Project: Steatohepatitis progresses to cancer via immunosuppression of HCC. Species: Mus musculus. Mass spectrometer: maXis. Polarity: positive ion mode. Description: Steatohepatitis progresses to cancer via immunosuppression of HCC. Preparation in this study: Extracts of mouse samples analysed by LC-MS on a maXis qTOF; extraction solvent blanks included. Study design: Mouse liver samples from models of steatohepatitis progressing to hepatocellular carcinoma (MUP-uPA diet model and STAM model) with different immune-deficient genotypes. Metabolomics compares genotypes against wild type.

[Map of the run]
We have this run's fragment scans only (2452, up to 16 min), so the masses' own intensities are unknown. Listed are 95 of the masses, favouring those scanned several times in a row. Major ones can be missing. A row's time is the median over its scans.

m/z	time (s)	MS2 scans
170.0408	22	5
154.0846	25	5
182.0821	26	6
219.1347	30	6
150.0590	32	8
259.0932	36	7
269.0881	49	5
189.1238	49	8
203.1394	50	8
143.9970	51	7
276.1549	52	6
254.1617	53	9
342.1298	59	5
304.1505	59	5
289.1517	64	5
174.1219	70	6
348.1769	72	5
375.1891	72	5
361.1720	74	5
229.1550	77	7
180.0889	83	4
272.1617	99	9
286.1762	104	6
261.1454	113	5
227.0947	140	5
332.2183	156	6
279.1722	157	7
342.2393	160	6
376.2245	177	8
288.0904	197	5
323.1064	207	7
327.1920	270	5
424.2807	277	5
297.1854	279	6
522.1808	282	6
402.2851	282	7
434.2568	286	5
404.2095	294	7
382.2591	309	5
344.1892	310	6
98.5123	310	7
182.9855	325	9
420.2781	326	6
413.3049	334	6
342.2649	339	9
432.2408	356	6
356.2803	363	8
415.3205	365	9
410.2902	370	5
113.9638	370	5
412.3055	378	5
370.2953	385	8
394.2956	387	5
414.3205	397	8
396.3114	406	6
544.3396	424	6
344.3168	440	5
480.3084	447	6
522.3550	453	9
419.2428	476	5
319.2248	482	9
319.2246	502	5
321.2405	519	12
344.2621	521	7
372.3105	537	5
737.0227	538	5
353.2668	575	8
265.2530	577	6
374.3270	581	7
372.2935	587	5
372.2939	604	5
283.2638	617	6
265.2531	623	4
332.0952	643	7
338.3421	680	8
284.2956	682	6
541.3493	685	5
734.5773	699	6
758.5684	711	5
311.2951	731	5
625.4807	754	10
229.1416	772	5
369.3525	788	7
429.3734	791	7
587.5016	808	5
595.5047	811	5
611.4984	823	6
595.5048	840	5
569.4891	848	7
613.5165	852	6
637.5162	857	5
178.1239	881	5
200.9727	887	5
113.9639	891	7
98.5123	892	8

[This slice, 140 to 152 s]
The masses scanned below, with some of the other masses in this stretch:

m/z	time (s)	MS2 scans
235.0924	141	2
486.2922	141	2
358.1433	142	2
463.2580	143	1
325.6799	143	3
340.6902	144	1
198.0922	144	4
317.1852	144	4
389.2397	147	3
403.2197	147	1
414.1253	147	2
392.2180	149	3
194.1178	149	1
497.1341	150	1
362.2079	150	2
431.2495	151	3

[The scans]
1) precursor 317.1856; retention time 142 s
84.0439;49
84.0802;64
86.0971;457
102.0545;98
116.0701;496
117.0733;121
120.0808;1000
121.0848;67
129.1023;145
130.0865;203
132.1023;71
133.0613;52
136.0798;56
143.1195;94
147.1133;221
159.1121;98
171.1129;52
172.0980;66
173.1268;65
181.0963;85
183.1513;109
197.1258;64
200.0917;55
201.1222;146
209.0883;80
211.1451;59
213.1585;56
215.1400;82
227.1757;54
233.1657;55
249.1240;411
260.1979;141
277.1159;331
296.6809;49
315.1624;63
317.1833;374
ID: Precursor loses C5H8 to 249.1240. Tentative composition C13H25N4O5+. This spectrum alone may not be enough to confirm it.
Ranked candidates for C13H24N4O5 [M+H]+:
Gln-Ala-Val, CC(NC(=O)C(N)CCC(N)=O)C(=O)NC(C(=O)O)C(C)C, p=0.30
not listed, p=0.70

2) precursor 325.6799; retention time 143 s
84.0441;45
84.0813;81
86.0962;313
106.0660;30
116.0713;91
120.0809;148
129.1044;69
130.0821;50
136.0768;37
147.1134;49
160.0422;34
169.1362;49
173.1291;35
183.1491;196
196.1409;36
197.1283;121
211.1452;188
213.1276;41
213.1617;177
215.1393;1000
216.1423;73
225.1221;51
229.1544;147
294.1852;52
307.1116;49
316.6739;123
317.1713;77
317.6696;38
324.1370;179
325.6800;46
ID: Low-mass fragments fit 116.0713 C5H10NO2+, 86.0962 C5H12N+, 84.0813 C5H10N+. Possible markers: 86.0962 (leucine or isoleucine immonium). Formula: undetermined. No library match.

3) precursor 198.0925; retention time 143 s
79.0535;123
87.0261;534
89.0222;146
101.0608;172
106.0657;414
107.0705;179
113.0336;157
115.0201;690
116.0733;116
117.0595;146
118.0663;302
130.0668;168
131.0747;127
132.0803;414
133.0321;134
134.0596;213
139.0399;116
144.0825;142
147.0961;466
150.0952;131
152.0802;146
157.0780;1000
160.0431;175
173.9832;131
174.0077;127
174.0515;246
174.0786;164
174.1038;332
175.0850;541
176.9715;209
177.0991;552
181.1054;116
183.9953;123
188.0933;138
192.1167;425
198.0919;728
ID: Low-mass fragments fit 106.0657 C7H8N+. Formula: undetermined. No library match.

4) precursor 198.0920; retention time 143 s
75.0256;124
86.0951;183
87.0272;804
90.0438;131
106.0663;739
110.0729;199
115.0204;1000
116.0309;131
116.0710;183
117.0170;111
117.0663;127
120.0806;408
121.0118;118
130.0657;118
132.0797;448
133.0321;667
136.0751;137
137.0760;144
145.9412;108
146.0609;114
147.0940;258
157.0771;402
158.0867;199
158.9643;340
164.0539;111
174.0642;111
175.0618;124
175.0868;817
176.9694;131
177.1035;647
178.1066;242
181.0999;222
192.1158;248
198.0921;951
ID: Low-mass fragments fit 130.0657 C9H8N+, 86.0951 C5H12N+. Possible markers: 86.0951 (leucine or isoleucine immonium). Formula: undetermined. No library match.

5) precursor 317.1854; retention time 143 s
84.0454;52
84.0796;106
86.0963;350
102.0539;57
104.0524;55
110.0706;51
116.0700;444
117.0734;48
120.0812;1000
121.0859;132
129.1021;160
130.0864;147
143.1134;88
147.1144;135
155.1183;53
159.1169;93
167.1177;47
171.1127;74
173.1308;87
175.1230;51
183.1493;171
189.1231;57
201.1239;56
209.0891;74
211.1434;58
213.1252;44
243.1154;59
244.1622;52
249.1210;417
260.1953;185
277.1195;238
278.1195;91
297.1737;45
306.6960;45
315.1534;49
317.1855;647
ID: Precursor loses C5H8 to 249.1210. Low-mass fragments fit 120.0812 C8H10N+, 116.0700 C5H10NO2+, 102.0539 C4H8NO2+, 86.0963 C5H12N+, 84.0796 C5H10N+. Possible markers: 120.0812 (phenylalanine immonium), 86.0963 (leucine or isoleucine immonium). Candidate ion formulas, none certain: C18H25N2O3+ 0.32. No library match.

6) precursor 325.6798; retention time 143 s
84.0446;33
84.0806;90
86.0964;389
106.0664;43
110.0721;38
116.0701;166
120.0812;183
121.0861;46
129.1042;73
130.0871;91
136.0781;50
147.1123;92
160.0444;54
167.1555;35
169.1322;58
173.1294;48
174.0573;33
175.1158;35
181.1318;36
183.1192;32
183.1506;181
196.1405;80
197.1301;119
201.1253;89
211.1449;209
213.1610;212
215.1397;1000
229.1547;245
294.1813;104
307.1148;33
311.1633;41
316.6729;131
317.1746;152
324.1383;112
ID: Low-mass fragments fit 120.0812 C8H10N+, 116.0701 C5H10NO2+, 86.0964 C5H12N+, 84.0806 C5H10N+. Possible markers: 120.0812 (phenylalanine immonium), 86.0964 (leucine or isoleucine immonium). Formula: undetermined. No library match.

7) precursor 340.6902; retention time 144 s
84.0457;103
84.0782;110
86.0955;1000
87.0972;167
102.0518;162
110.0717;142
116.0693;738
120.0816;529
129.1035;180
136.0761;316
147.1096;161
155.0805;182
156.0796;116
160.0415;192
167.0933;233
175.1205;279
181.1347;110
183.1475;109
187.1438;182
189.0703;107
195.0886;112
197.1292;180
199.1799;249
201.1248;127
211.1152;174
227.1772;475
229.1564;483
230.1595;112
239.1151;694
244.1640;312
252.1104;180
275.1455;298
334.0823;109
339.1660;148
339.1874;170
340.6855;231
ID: Low-mass fragments fit 120.0816 C8H10N+, 116.0693 C5H10NO2+, 86.0955 C5H12N+, 84.0457 C4H6NO+. Possible markers: 120.0816 (phenylalanine immonium), 86.0955 (leucine or isoleucine immonium). Formula: undetermined. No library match.

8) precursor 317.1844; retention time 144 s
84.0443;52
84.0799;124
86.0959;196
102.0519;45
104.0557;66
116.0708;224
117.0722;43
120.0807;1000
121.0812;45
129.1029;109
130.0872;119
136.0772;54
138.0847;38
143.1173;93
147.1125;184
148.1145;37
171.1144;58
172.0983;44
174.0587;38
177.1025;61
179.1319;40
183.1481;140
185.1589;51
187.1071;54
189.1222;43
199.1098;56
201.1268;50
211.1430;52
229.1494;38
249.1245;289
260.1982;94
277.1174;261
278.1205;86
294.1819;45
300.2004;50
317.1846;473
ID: Precursor loses C5H8 to 249.1245. Low-mass fragments fit 116.0708 C5H10NO2+, 86.0959 C5H12N+, 84.0799 C5H10N+. Possible markers: 86.0959 (leucine or isoleucine immonium). Candidate ion formulas, none certain: C18H25N2O3+ 0.12. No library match.

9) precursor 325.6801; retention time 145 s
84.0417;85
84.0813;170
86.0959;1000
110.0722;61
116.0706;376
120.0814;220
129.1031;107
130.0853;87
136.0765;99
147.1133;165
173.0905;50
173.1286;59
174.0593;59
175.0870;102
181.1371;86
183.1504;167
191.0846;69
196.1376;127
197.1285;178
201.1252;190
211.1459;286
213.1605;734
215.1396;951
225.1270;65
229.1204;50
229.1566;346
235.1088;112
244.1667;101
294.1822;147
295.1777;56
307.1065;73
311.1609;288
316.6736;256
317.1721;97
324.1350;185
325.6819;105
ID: Low-mass fragments fit 120.0814 C8H10N+, 116.0706 C5H10NO2+, 86.0959 C5H12N+, 84.0813 C5H10N+. Possible markers: 120.0814 (phenylalanine immonium), 86.0959 (leucine or isoleucine immonium), 84.0813 (lysine or pipecolate immonium). Formula: undetermined. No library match.

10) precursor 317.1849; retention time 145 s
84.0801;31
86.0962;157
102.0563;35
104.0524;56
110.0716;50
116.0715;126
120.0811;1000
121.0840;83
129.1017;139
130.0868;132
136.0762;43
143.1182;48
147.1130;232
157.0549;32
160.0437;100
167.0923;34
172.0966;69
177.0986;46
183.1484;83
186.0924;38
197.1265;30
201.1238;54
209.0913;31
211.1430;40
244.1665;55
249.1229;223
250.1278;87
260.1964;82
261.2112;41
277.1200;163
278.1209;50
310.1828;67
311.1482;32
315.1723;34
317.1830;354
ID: Precursor loses C5H8 to 249.1229. Tentative composition C13H25N4O5+. This spectrum alone may not be enough to confirm it.

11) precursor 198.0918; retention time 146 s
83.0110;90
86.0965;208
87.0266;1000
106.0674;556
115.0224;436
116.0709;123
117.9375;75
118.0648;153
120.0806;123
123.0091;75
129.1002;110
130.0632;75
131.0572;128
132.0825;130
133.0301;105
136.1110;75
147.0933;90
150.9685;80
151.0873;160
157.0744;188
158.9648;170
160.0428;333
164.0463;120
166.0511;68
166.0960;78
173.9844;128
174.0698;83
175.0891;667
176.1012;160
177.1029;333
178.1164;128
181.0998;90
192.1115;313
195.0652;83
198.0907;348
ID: Formula: undetermined. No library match.

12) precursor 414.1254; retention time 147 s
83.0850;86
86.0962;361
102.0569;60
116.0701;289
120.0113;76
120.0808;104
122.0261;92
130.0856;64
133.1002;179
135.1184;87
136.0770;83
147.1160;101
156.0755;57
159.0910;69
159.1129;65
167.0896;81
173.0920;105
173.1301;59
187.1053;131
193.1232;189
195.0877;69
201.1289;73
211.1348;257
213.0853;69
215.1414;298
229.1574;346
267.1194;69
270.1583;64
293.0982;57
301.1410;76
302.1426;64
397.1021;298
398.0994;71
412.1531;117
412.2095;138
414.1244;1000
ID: Precursor loses NH3 to 397.1021. Low-mass fragments fit 135.1184 C10H15+, 116.0701 C5H10NO2+, 86.0962 C5H12N+, 83.0850 C6H11+. Possible markers: 86.0962 (leucine or isoleucine immonium). Formula: undetermined. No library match.

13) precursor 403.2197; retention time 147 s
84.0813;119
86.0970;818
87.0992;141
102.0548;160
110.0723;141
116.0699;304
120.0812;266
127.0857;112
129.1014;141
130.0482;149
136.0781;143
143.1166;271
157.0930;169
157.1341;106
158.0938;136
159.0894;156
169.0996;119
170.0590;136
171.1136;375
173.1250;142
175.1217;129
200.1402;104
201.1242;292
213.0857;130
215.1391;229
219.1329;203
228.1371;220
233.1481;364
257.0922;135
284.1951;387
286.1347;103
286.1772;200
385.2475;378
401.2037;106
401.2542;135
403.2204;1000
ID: Precursor loses C8H13NO5 to 200.1402. Tentative composition C17H31N4O7+. This spectrum alone may not be enough to confirm it.

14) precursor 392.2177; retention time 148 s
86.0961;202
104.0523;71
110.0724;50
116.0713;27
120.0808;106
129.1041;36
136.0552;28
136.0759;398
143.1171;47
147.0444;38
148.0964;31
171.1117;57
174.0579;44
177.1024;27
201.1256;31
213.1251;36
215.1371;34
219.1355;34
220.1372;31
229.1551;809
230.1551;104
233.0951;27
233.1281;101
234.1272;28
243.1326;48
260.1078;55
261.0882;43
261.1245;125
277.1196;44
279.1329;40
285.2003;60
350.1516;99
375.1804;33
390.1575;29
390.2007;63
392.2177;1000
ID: [M+H]+ of C20H29N3O5; a weak lead is Tyr-Pro-Ile, CCC(C)C(NC(=O)C1CCCN1C(=O)C(N)Cc1ccc(O)cc1)C(=O)O or something close to it.
Ranked candidates for C20H29N3O5 [M+H]+:
Tyr-Pro-Ile, CCC(C)C(NC(=O)C1CCCN1C(=O)C(N)Cc1ccc(O)cc1)C(=O)O, p=0.07
Tyr-Pro-Leu, CC(C)CC(NC(=O)C1CCCN1C(=O)C(N)Cc1ccc(O)cc1)C(=O)O, p=0.04
not listed, p=0.89

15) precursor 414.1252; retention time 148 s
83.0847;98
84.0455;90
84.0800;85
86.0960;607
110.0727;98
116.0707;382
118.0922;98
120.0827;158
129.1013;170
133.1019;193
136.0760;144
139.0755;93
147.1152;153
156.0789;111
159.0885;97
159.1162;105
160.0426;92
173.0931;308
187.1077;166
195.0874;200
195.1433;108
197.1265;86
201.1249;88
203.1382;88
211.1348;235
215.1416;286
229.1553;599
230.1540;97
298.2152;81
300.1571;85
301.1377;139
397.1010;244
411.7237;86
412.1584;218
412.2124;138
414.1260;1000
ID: Precursor loses NH3 to 397.1010. Low-mass fragments fit 133.1019 C10H13+, 116.0707 C5H10NO2+, 86.0960 C5H12N+, 84.0455 C4H6NO+, 83.0847 C6H11+. Possible markers: 86.0960 (leucine or isoleucine immonium). Candidate ion formulas, none certain: C13H25N3O10P+ 0.10. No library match.

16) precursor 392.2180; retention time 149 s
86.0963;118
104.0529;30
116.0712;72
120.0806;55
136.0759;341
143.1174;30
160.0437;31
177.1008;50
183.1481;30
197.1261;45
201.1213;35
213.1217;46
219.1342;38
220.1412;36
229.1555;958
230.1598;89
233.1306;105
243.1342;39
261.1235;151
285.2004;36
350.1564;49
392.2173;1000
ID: [M+H]+ of C20H29N3O5; a weak lead is Tyr-Pro-Ile, CCC(C)C(NC(=O)C1CCCN1C(=O)C(N)Cc1ccc(O)cc1)C(=O)O or something close to it.
Ranked candidates for C20H29N3O5 [M+H]+:
Tyr-Pro-Ile, CCC(C)C(NC(=O)C1CCCN1C(=O)C(N)Cc1ccc(O)cc1)C(=O)O, p=0.07
Tyr-Pro-Leu, CC(C)CC(NC(=O)C1CCCN1C(=O)C(N)Cc1ccc(O)cc1)C(=O)O, p=0.04
not listed, p=0.89

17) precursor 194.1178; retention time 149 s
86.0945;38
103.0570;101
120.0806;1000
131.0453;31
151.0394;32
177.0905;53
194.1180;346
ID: C11H16NO2+; most likely C11H15NO2 as [M+H]+. No structure assigned. This scan alone may not settle the call.
Ranked candidates for C11H15NO2 [M+H]+:
Ethyl L-phenylalanate, CCOC(=O)C(N)Cc1ccccc1, p=0.35
not listed, p=0.65

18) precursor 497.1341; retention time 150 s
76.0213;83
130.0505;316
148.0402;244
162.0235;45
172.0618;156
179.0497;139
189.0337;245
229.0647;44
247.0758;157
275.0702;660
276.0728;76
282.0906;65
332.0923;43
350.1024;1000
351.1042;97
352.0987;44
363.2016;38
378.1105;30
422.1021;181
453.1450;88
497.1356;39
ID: Precursor loses C2H5NO2 to 422.1021. C20H25N4O9S+; most likely C20H24N4O9S as [M+H]+. No structure assigned.

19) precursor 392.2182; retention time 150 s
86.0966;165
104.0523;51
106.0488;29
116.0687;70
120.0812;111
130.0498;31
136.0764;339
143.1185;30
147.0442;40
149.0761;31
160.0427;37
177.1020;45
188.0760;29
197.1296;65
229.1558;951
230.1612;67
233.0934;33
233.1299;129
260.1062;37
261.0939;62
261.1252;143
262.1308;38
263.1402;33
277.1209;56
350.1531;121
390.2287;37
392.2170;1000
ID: [M+H]+ of C20H29N3O5; a weak lead is Tyr-Pro-Ile, CCC(C)C(NC(=O)C1CCCN1C(=O)C(N)Cc1ccc(O)cc1)C(=O)O or something close to it.
Ranked candidates for C20H29N3O5 [M+H]+:
Tyr-Pro-Ile, CCC(C)C(NC(=O)C1CCCN1C(=O)C(N)Cc1ccc(O)cc1)C(=O)O, p=0.07
Tyr-Pro-Leu, CC(C)CC(NC(=O)C1CCCN1C(=O)C(N)Cc1ccc(O)cc1)C(=O)O, p=0.04
not listed, p=0.89

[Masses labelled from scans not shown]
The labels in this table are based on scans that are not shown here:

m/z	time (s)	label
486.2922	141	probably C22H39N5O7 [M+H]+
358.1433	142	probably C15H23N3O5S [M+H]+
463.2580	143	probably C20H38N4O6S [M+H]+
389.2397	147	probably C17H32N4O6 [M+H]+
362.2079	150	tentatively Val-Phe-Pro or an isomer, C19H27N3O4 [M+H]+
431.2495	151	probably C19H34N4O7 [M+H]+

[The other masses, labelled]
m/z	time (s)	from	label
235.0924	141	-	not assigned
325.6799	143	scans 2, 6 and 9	not assigned
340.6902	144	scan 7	not assigned
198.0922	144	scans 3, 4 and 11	not assigned
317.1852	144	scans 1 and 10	tentatively C13H25N4O5+
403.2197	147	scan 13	tentatively C17H31N4O7+
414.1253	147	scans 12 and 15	not assigned
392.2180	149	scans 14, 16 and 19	tentatively Tyr-Pro-Ile or an isomer, C20H29N3O5 [M+H]+
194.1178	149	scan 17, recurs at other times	probably C11H15NO2 [M+H]+ (perhaps background, or a peak's tail)
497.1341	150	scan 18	probably C20H24N4O9S [M+H]+